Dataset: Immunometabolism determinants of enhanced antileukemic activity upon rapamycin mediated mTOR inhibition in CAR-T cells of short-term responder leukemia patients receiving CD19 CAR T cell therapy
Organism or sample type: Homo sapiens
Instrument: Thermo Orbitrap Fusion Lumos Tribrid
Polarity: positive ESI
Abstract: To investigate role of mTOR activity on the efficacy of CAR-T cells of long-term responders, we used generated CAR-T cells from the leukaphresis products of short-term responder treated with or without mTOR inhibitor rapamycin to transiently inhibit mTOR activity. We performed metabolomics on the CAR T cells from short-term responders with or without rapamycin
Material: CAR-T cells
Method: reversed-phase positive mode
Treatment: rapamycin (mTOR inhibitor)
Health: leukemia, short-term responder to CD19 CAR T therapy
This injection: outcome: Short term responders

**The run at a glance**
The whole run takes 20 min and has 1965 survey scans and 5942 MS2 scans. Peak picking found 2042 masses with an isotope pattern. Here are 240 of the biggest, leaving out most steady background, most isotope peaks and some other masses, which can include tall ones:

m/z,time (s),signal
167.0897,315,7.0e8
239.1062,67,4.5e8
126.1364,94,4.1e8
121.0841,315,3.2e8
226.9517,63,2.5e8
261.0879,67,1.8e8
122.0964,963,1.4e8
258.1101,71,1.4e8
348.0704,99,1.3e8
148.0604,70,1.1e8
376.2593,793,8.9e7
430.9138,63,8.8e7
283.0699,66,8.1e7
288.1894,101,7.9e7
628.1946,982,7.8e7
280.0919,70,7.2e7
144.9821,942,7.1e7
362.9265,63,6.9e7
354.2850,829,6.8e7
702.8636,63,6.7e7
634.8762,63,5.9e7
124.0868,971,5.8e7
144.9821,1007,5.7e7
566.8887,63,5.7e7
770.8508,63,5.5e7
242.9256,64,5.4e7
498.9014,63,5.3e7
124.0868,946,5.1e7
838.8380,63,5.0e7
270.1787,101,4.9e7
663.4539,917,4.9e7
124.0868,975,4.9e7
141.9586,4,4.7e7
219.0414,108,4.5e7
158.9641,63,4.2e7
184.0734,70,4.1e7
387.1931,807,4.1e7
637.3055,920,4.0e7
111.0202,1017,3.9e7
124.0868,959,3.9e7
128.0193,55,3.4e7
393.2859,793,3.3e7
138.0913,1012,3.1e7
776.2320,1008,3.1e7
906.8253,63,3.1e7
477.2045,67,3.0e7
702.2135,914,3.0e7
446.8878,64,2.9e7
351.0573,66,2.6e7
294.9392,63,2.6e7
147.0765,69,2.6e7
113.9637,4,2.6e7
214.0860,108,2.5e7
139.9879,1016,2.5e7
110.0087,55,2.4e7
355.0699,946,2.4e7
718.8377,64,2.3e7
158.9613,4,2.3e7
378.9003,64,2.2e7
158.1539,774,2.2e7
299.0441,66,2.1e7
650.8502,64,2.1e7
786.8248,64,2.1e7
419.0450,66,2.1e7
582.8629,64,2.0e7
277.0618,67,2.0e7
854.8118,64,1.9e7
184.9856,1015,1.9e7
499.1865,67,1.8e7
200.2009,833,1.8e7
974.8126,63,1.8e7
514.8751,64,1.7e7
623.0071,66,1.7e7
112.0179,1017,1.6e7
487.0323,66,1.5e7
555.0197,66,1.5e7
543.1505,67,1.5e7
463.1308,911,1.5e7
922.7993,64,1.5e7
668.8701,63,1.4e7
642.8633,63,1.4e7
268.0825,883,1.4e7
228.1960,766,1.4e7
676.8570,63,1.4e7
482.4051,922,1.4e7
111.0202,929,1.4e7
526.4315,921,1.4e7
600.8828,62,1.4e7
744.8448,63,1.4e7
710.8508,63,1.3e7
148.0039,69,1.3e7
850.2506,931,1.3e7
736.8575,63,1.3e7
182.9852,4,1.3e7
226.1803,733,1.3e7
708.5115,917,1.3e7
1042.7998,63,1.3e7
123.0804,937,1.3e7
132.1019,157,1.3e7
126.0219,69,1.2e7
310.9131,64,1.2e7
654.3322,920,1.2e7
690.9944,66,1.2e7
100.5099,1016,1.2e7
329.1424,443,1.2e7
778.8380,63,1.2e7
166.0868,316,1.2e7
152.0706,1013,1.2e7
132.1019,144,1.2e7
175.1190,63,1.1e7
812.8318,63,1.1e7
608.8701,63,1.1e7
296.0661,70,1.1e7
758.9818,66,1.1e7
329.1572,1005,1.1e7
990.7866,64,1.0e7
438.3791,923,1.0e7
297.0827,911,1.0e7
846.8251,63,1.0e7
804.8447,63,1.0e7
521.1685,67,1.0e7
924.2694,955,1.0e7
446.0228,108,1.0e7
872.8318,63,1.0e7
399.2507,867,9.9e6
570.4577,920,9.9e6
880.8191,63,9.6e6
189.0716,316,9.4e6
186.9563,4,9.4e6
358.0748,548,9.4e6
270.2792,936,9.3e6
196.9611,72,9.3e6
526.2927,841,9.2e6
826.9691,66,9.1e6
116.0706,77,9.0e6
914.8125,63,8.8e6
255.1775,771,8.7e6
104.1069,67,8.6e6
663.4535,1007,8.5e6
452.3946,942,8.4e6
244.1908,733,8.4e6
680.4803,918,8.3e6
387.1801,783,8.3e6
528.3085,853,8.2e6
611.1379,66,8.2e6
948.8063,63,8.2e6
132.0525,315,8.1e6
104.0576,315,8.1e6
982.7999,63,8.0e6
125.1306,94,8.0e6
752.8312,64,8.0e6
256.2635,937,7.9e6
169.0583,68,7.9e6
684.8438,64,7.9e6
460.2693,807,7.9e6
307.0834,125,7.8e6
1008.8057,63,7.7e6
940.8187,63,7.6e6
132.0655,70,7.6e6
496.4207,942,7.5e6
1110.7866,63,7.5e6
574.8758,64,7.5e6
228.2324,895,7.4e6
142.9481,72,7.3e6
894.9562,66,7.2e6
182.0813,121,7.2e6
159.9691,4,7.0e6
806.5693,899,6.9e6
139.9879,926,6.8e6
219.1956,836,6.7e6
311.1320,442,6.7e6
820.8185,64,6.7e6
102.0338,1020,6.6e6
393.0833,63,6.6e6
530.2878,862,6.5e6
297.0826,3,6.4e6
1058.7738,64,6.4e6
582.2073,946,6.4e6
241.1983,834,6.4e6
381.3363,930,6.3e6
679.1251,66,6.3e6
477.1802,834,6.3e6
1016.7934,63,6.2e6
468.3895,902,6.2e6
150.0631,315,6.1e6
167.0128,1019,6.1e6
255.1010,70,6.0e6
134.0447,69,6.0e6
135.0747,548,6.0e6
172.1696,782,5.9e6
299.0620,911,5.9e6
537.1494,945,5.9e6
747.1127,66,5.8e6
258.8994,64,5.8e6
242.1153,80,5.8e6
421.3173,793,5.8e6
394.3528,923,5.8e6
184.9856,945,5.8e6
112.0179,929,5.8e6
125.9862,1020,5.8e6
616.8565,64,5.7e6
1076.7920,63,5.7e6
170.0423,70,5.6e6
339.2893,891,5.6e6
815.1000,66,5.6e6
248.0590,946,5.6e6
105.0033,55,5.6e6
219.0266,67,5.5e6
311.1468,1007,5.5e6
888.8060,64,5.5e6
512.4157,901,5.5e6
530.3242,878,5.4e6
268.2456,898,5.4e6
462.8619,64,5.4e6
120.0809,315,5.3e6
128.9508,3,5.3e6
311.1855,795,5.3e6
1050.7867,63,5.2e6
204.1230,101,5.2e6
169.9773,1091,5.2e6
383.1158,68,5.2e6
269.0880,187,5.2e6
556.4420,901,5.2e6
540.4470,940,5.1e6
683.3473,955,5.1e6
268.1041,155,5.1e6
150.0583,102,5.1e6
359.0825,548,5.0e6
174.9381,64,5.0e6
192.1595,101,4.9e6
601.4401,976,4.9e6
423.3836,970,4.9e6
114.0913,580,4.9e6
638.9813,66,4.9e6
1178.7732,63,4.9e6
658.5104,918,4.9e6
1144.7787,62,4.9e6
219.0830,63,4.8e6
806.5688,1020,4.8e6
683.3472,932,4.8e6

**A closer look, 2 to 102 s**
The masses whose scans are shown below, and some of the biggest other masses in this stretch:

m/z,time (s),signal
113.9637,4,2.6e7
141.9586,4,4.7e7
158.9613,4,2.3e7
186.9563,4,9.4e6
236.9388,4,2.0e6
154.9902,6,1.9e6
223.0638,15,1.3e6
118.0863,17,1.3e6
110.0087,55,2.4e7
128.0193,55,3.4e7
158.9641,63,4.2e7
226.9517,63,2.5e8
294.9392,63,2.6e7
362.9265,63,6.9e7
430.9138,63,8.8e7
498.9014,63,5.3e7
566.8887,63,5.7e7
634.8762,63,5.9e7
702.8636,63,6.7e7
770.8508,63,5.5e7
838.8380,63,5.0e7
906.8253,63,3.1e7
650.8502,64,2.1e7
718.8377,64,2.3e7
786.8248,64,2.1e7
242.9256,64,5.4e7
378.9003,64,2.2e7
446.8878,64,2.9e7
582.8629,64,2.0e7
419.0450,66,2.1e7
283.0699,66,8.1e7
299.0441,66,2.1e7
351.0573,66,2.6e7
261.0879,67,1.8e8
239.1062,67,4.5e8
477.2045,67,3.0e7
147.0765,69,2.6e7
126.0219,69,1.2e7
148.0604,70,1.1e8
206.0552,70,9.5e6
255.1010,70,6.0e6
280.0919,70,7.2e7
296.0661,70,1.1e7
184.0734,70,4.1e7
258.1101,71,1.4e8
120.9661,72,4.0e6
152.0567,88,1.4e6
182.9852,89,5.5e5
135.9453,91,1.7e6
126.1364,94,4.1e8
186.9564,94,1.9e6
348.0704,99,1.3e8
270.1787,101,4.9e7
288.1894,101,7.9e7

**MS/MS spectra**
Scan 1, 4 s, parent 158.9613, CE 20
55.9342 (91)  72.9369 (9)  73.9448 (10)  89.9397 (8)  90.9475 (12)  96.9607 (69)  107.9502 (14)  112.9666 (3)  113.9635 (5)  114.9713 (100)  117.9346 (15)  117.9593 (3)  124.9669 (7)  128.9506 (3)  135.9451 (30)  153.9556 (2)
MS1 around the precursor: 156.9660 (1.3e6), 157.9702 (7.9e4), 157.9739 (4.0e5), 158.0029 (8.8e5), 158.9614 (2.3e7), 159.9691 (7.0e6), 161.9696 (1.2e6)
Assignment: Likely salt cluster ion. (p = 0.80)

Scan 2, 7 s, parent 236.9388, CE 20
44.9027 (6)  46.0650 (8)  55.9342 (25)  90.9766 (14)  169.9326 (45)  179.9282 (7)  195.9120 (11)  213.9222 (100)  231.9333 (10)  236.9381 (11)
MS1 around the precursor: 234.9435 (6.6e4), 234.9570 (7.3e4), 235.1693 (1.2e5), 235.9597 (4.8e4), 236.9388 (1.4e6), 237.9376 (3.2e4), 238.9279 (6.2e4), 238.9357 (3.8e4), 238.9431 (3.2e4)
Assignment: Likely inorganic or metal-containing ion. (p = 0.80)

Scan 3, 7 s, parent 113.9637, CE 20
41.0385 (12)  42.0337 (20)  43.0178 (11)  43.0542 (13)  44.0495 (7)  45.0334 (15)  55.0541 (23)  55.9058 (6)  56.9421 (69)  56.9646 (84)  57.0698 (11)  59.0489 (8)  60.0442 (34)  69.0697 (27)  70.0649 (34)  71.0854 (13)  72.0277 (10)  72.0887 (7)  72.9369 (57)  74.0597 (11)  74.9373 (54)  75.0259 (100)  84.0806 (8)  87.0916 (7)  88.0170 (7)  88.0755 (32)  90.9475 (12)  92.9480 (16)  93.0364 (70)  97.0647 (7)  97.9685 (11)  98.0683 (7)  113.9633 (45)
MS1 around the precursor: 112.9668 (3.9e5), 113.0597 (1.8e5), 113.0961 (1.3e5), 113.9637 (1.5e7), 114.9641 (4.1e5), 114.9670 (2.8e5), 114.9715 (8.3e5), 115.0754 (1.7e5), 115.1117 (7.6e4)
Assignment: No confident formula. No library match.

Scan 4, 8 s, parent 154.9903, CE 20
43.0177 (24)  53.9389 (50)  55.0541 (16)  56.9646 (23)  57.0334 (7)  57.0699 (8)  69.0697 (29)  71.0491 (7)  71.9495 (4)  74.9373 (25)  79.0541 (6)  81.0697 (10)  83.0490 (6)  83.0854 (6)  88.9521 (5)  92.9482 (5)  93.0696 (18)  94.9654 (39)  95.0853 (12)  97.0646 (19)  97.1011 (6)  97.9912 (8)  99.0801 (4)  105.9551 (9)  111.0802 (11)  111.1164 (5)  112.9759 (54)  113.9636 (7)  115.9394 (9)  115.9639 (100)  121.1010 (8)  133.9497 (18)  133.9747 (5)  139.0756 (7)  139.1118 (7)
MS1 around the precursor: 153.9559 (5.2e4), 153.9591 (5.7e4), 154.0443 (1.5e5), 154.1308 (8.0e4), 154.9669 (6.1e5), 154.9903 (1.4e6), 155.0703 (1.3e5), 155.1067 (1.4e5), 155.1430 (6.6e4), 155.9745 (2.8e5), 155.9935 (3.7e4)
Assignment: Likely inorganic or metal-containing ion. This scan alone may not settle the call. (p = 0.78)

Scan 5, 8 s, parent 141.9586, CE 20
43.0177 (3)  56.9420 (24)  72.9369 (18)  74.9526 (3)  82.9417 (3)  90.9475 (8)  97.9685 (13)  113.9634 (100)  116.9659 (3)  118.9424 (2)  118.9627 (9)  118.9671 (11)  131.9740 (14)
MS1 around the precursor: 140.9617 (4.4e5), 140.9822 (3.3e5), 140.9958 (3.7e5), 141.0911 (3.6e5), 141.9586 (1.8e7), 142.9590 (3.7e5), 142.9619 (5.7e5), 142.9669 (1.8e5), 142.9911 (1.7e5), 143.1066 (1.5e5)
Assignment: Likely inorganic or metal-containing ion. (p = 0.80)

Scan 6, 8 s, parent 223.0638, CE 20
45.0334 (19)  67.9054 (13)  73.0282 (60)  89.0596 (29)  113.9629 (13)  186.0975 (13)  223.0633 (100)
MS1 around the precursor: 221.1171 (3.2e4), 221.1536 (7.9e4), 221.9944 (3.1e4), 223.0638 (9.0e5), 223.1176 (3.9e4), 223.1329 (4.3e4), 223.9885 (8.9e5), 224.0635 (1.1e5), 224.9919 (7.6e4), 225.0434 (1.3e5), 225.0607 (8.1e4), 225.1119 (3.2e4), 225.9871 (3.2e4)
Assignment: Likely metal adduct ion. This scan alone may not settle the call. (p = 0.90)

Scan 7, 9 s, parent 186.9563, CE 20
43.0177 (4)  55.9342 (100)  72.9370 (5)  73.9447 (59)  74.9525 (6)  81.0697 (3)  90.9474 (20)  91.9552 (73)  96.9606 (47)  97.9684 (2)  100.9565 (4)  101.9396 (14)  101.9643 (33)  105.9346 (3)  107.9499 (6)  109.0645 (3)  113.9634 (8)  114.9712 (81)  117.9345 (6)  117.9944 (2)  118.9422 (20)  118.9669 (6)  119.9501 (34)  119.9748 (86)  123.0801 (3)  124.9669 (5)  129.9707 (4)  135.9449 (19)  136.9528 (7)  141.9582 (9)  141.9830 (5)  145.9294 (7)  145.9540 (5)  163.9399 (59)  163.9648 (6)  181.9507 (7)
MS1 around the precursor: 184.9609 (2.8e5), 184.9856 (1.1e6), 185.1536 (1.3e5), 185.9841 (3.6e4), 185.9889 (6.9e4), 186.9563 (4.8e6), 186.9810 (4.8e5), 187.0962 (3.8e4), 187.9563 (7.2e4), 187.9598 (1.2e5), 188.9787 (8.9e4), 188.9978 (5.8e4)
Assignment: Likely inorganic or metal-containing ion. (p = 0.80)

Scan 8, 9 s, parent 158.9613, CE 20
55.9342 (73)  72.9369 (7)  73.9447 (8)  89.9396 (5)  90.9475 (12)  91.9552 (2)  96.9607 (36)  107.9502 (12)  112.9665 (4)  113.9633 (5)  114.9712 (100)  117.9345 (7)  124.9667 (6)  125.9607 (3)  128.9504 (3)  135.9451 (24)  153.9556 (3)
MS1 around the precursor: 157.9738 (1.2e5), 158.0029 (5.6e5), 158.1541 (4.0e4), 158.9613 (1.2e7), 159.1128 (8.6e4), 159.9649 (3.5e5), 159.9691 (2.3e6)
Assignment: Likely salt cluster ion. (p = 0.80)

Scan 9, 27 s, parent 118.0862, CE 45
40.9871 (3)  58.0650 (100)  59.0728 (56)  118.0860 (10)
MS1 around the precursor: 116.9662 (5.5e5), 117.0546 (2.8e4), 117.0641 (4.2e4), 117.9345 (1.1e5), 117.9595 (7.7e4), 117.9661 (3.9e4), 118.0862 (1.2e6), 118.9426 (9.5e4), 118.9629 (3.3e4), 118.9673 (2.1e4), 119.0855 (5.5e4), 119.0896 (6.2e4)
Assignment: Composition C5H12NO2+; not identified further. (p = 1.00). Class: Carboxylic acids and derivatives.
Annotated peaks:
- m/z 118.0860 C5H12NO2+ (precursor)
- m/z 58.0650 C3H8N+ (C2H4O2 lost)

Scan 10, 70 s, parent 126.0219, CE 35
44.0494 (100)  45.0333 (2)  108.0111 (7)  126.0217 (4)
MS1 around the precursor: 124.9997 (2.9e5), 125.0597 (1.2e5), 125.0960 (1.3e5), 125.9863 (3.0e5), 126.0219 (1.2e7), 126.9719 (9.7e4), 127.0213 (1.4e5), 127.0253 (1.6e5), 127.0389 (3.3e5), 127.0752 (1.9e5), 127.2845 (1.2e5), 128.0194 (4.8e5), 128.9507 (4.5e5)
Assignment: [M+H]+ of C2H7NO3S, probably Taurine, NCCS(=O)(=O)O. (p = 0.82).
Annotated peaks:
- m/z 126.0217 C2H8NO3S+ (precursor)
- m/z 108.0111 C2H6NO2S+ (H2O lost)
- m/z 44.0494 C2H6N+ (H2O3S lost)
Structure candidates for C2H7NO3S [M+H]+, most likely first:
- 82% Taurine, NCCS(=O)(=O)O
- 18% something else

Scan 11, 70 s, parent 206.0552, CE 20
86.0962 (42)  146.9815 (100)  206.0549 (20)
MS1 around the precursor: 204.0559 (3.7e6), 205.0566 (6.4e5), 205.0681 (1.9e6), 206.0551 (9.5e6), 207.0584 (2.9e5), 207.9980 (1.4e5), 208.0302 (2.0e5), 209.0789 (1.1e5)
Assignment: [M+Na]+ of C5H14NO4P, probably Phosphocholine, C[N+](C)(C)CCOP(=O)([O-])O. (p = 0.89). Class: Organic phosphoric acids and derivatives.
Annotated peaks:
- m/z 206.0549 C5H14NNaO4P+ (precursor)
- m/z 146.9815 C2H5NaO4P+ (C3H9N lost)
- m/z 86.0962 C5H12N+
Structure candidates for C5H14NO4P [M+Na]+, most likely first:
- 89% Phosphocholine, C[N+](C)(C)CCOP(=O)([O-])O
- 11% something else

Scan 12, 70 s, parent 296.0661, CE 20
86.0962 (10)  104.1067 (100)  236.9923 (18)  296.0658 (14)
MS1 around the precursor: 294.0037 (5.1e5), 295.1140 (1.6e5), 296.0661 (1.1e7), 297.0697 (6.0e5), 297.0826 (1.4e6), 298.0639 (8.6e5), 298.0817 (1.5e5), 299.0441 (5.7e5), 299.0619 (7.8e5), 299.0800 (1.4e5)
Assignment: [M+K]+ of C8H20NO6P, probably Glycero-3-phosphocholine, C[N+](C)(C)CCOP(=O)([O-])OCC(O)CO. (p = 0.87).
Annotated peaks:
- m/z 296.0658 C8H20KNO6P+ (precursor)
- m/z 236.9923 C5H11KO6P+ (*CCOP(=O)([O-])OCC(O)CO)
- m/z 104.1067 C5H14NO+ choline
- m/z 86.0962 C5H12N+
Structure candidates for C8H20NO6P [M+K]+, most likely first:
- 87% Glycero-3-phosphocholine, C[N+](C)(C)CCOP(=O)([O-])OCC(O)CO
- 13% something else

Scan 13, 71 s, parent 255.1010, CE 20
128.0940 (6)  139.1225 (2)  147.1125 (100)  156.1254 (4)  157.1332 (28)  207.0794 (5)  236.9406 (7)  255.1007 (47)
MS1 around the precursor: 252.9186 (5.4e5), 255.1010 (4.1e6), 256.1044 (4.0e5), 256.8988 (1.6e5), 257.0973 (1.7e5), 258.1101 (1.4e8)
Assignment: C8H19N2O5S+; most likely C8H18N2O5S as [M+H]+. No structure assigned. (p = 0.86).
Annotated peaks:
- m/z 255.1007 C8H19N2O5S+ (precursor)
- m/z 207.0794 C7H15N2O3S+ (CH4O2 lost)
- m/z 157.1332 C8H17N2O+ (H2O4S lost)
- m/z 147.1125 C6H15N2O2+
Structure candidates for C8H18N2O5S [M+H]+, most likely first:
- 21% O=S(=O)(O)CC[N+]1([O-])CCN(CCO)CC1 (in silico)
- 79% something else

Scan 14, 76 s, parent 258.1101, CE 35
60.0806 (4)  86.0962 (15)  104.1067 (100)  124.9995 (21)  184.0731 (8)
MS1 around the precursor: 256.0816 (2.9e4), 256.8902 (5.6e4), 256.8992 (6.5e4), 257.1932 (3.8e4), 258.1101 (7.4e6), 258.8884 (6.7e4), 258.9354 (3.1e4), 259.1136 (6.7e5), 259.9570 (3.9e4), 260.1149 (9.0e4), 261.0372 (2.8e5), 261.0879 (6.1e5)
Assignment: Appears at about the same time as scan 12, and the two masses fit one molecule, C8H20NO6P, as [M+K]+ there and [M+H]+ here. Putatively Glycero-3-phosphocholine (C8H20NO6P, [M+H]+): C[N+](C)(C)CCOP(=O)([O-])OCC(O)CO.
Annotated peaks:
- m/z 184.0731 C5H15NO4P+ (C3H6O2 lost)
- m/z 124.9995 C2H6O4P+
- m/z 104.1067 C5H14NO+
- m/z 86.0962 C5H12N+
- m/z 60.0806 C3H10N+

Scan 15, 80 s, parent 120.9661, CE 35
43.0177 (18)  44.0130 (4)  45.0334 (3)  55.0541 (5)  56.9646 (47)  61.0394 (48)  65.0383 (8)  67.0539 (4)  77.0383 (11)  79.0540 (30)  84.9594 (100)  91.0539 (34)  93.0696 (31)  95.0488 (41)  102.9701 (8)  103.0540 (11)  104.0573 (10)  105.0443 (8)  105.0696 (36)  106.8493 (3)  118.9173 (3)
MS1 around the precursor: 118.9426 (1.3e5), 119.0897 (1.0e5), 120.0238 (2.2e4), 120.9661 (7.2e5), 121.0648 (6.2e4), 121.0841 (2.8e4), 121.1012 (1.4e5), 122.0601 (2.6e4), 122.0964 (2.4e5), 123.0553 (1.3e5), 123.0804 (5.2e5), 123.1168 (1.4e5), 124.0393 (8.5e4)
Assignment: No confident formula. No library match.

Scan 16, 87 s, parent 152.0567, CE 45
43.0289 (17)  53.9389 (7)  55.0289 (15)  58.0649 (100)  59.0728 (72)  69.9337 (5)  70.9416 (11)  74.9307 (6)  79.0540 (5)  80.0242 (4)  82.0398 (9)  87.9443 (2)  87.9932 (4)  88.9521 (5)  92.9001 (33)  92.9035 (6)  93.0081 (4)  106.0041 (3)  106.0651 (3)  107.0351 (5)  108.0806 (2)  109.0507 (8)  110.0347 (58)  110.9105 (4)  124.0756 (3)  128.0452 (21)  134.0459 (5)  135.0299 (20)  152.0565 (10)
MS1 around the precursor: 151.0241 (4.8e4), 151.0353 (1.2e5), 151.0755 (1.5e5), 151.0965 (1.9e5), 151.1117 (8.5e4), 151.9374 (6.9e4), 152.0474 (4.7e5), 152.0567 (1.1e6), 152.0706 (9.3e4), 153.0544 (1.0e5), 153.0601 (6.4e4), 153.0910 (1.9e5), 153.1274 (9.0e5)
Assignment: Tentative composition C5H6N5O+. The call may need more than this one scan. Some main peaks are unassigned, so the spectrum may be mixed.

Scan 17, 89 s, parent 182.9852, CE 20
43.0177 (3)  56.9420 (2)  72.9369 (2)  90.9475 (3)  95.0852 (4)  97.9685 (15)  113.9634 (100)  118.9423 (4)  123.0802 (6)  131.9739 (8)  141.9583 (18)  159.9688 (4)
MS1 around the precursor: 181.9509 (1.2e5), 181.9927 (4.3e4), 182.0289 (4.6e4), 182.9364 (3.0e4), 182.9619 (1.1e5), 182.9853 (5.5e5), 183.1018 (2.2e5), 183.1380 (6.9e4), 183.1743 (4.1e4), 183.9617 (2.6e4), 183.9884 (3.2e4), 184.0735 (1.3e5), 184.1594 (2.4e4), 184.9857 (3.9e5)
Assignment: Likely inorganic or metal-containing ion. (p = 0.80)

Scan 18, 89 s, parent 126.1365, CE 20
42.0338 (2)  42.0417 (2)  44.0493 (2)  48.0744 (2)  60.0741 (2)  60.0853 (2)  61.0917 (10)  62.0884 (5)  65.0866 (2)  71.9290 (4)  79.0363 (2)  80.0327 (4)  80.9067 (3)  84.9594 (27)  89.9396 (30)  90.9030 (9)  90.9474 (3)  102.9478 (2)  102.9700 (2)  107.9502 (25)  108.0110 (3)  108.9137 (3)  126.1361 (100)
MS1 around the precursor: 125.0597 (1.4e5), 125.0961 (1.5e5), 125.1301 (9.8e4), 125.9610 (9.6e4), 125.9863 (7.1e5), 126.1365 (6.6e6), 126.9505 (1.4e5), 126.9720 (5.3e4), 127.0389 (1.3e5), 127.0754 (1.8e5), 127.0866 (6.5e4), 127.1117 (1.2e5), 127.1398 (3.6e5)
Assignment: No confident formula. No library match.

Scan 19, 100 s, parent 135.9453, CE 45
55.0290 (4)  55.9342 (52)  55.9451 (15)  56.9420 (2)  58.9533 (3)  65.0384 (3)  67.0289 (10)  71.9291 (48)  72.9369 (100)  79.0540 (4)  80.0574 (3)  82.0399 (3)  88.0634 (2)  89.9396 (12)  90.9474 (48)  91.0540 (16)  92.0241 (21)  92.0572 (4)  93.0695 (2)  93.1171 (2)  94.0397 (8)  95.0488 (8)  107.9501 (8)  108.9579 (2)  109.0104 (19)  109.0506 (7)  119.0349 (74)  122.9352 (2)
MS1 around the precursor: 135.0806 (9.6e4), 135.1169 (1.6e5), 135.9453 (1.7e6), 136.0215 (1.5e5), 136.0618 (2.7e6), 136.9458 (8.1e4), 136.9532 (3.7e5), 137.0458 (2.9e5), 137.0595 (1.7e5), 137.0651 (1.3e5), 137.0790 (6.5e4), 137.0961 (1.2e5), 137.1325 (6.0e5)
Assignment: Likely inorganic or metal-containing ion. (p = 0.80) The spectrum may be mixed.

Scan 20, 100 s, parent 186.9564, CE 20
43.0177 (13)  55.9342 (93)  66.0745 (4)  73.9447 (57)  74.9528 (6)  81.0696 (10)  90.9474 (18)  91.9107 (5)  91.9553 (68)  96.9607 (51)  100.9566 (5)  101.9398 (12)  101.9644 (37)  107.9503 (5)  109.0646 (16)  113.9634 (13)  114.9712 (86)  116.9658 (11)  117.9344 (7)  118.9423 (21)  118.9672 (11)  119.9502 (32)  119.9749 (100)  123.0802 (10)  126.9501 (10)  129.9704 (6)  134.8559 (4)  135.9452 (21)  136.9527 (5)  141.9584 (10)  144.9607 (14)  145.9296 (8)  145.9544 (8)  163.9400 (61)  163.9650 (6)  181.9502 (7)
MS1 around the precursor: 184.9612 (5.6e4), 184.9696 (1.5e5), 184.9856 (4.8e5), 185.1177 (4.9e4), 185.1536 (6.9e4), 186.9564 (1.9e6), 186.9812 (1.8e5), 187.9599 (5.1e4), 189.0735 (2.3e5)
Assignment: Likely inorganic or metal-containing ion. (p = 0.80)

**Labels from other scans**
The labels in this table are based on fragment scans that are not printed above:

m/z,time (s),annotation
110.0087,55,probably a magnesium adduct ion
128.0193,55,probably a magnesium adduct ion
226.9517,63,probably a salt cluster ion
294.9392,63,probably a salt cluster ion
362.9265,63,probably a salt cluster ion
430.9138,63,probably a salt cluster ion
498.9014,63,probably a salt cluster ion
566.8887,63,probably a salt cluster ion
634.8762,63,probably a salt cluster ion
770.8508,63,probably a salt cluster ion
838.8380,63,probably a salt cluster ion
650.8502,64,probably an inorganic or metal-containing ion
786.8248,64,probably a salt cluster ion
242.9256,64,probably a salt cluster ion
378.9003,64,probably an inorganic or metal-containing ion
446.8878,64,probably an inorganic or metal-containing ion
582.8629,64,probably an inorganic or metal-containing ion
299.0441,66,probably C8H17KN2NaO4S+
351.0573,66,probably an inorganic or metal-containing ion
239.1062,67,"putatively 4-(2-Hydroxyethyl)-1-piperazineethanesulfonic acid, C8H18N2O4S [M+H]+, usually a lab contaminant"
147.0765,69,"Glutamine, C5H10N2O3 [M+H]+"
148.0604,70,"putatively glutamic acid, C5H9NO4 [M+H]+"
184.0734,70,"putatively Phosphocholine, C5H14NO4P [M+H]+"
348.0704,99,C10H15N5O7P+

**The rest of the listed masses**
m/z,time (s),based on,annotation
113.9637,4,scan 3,unknown
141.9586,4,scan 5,probably an inorganic or metal-containing ion
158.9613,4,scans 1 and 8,probably a salt cluster ion
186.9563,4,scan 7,probably an inorganic or metal-containing ion
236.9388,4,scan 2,probably an inorganic or metal-containing ion
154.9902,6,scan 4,probably an inorganic or metal-containing ion
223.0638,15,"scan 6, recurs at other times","probably a metal adduct ion (perhaps background, or a peak's tail)"
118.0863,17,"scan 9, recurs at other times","C5H12NO2+ (perhaps background, or a peak's tail)"
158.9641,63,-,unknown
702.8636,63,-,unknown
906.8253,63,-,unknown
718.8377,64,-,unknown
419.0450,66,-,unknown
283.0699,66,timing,"probably [M+2Na-H]+ of the molecule that gives 239.1062 (C8H18N2O4S), usually a lab contaminant"
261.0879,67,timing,"probably [M+Na]+ of the molecule that gives 239.1062 (C8H18N2O4S), usually a lab contaminant"
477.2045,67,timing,"probably [2M+H]+ of the molecule that gives 239.1062 (C8H18N2O4S), usually a lab contaminant"
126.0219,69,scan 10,"likely Taurine, C2H7NO3S [M+H]+"
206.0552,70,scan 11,"likely Phosphocholine, C5H14NO4P [M+Na]+"
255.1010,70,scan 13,probably C8H18N2O5S [M+H]+
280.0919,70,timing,probably [M+Na]+ of the molecule that gives 258.1101 (putatively Glycero-3-phosphocholine)
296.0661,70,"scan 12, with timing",probably [M+K]+ of the molecule that gives 258.1101 (putatively Glycero-3-phosphocholine)
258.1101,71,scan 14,"putatively Glycero-3-phosphocholine, C8H20NO6P [M+H]+"
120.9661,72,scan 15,unknown
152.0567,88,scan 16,tentatively C5H6N5O+ (the spectrum may be mixed)
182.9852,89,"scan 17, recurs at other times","probably an inorganic or metal-containing ion (perhaps background, or a peak's tail)"
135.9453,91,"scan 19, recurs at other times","probably an inorganic or metal-containing ion (perhaps background, or a peak's tail)"
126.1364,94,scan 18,unknown
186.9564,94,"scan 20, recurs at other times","probably an inorganic or metal-containing ion (perhaps background, or a peak's tail)"
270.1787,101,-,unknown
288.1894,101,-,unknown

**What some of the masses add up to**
- At 67 s, 4 masses probably come from one molecule, putatively 4-(2-Hydroxyethyl)-1-piperazineethanesulfonic acid (C8H18N2O4S), usually a lab contaminant: 239.1062 [M+H]+, 261.0879 [M+Na]+, 283.0699 [M+2Na-H]+ and 477.2045 [2M+H]+.
- At 71 s, 3 masses probably come from one molecule, putatively Glycero-3-phosphocholine (C8H20NO6P): 258.1101 [M+H]+, 280.0919 [M+Na]+ and 296.0661 [M+K]+.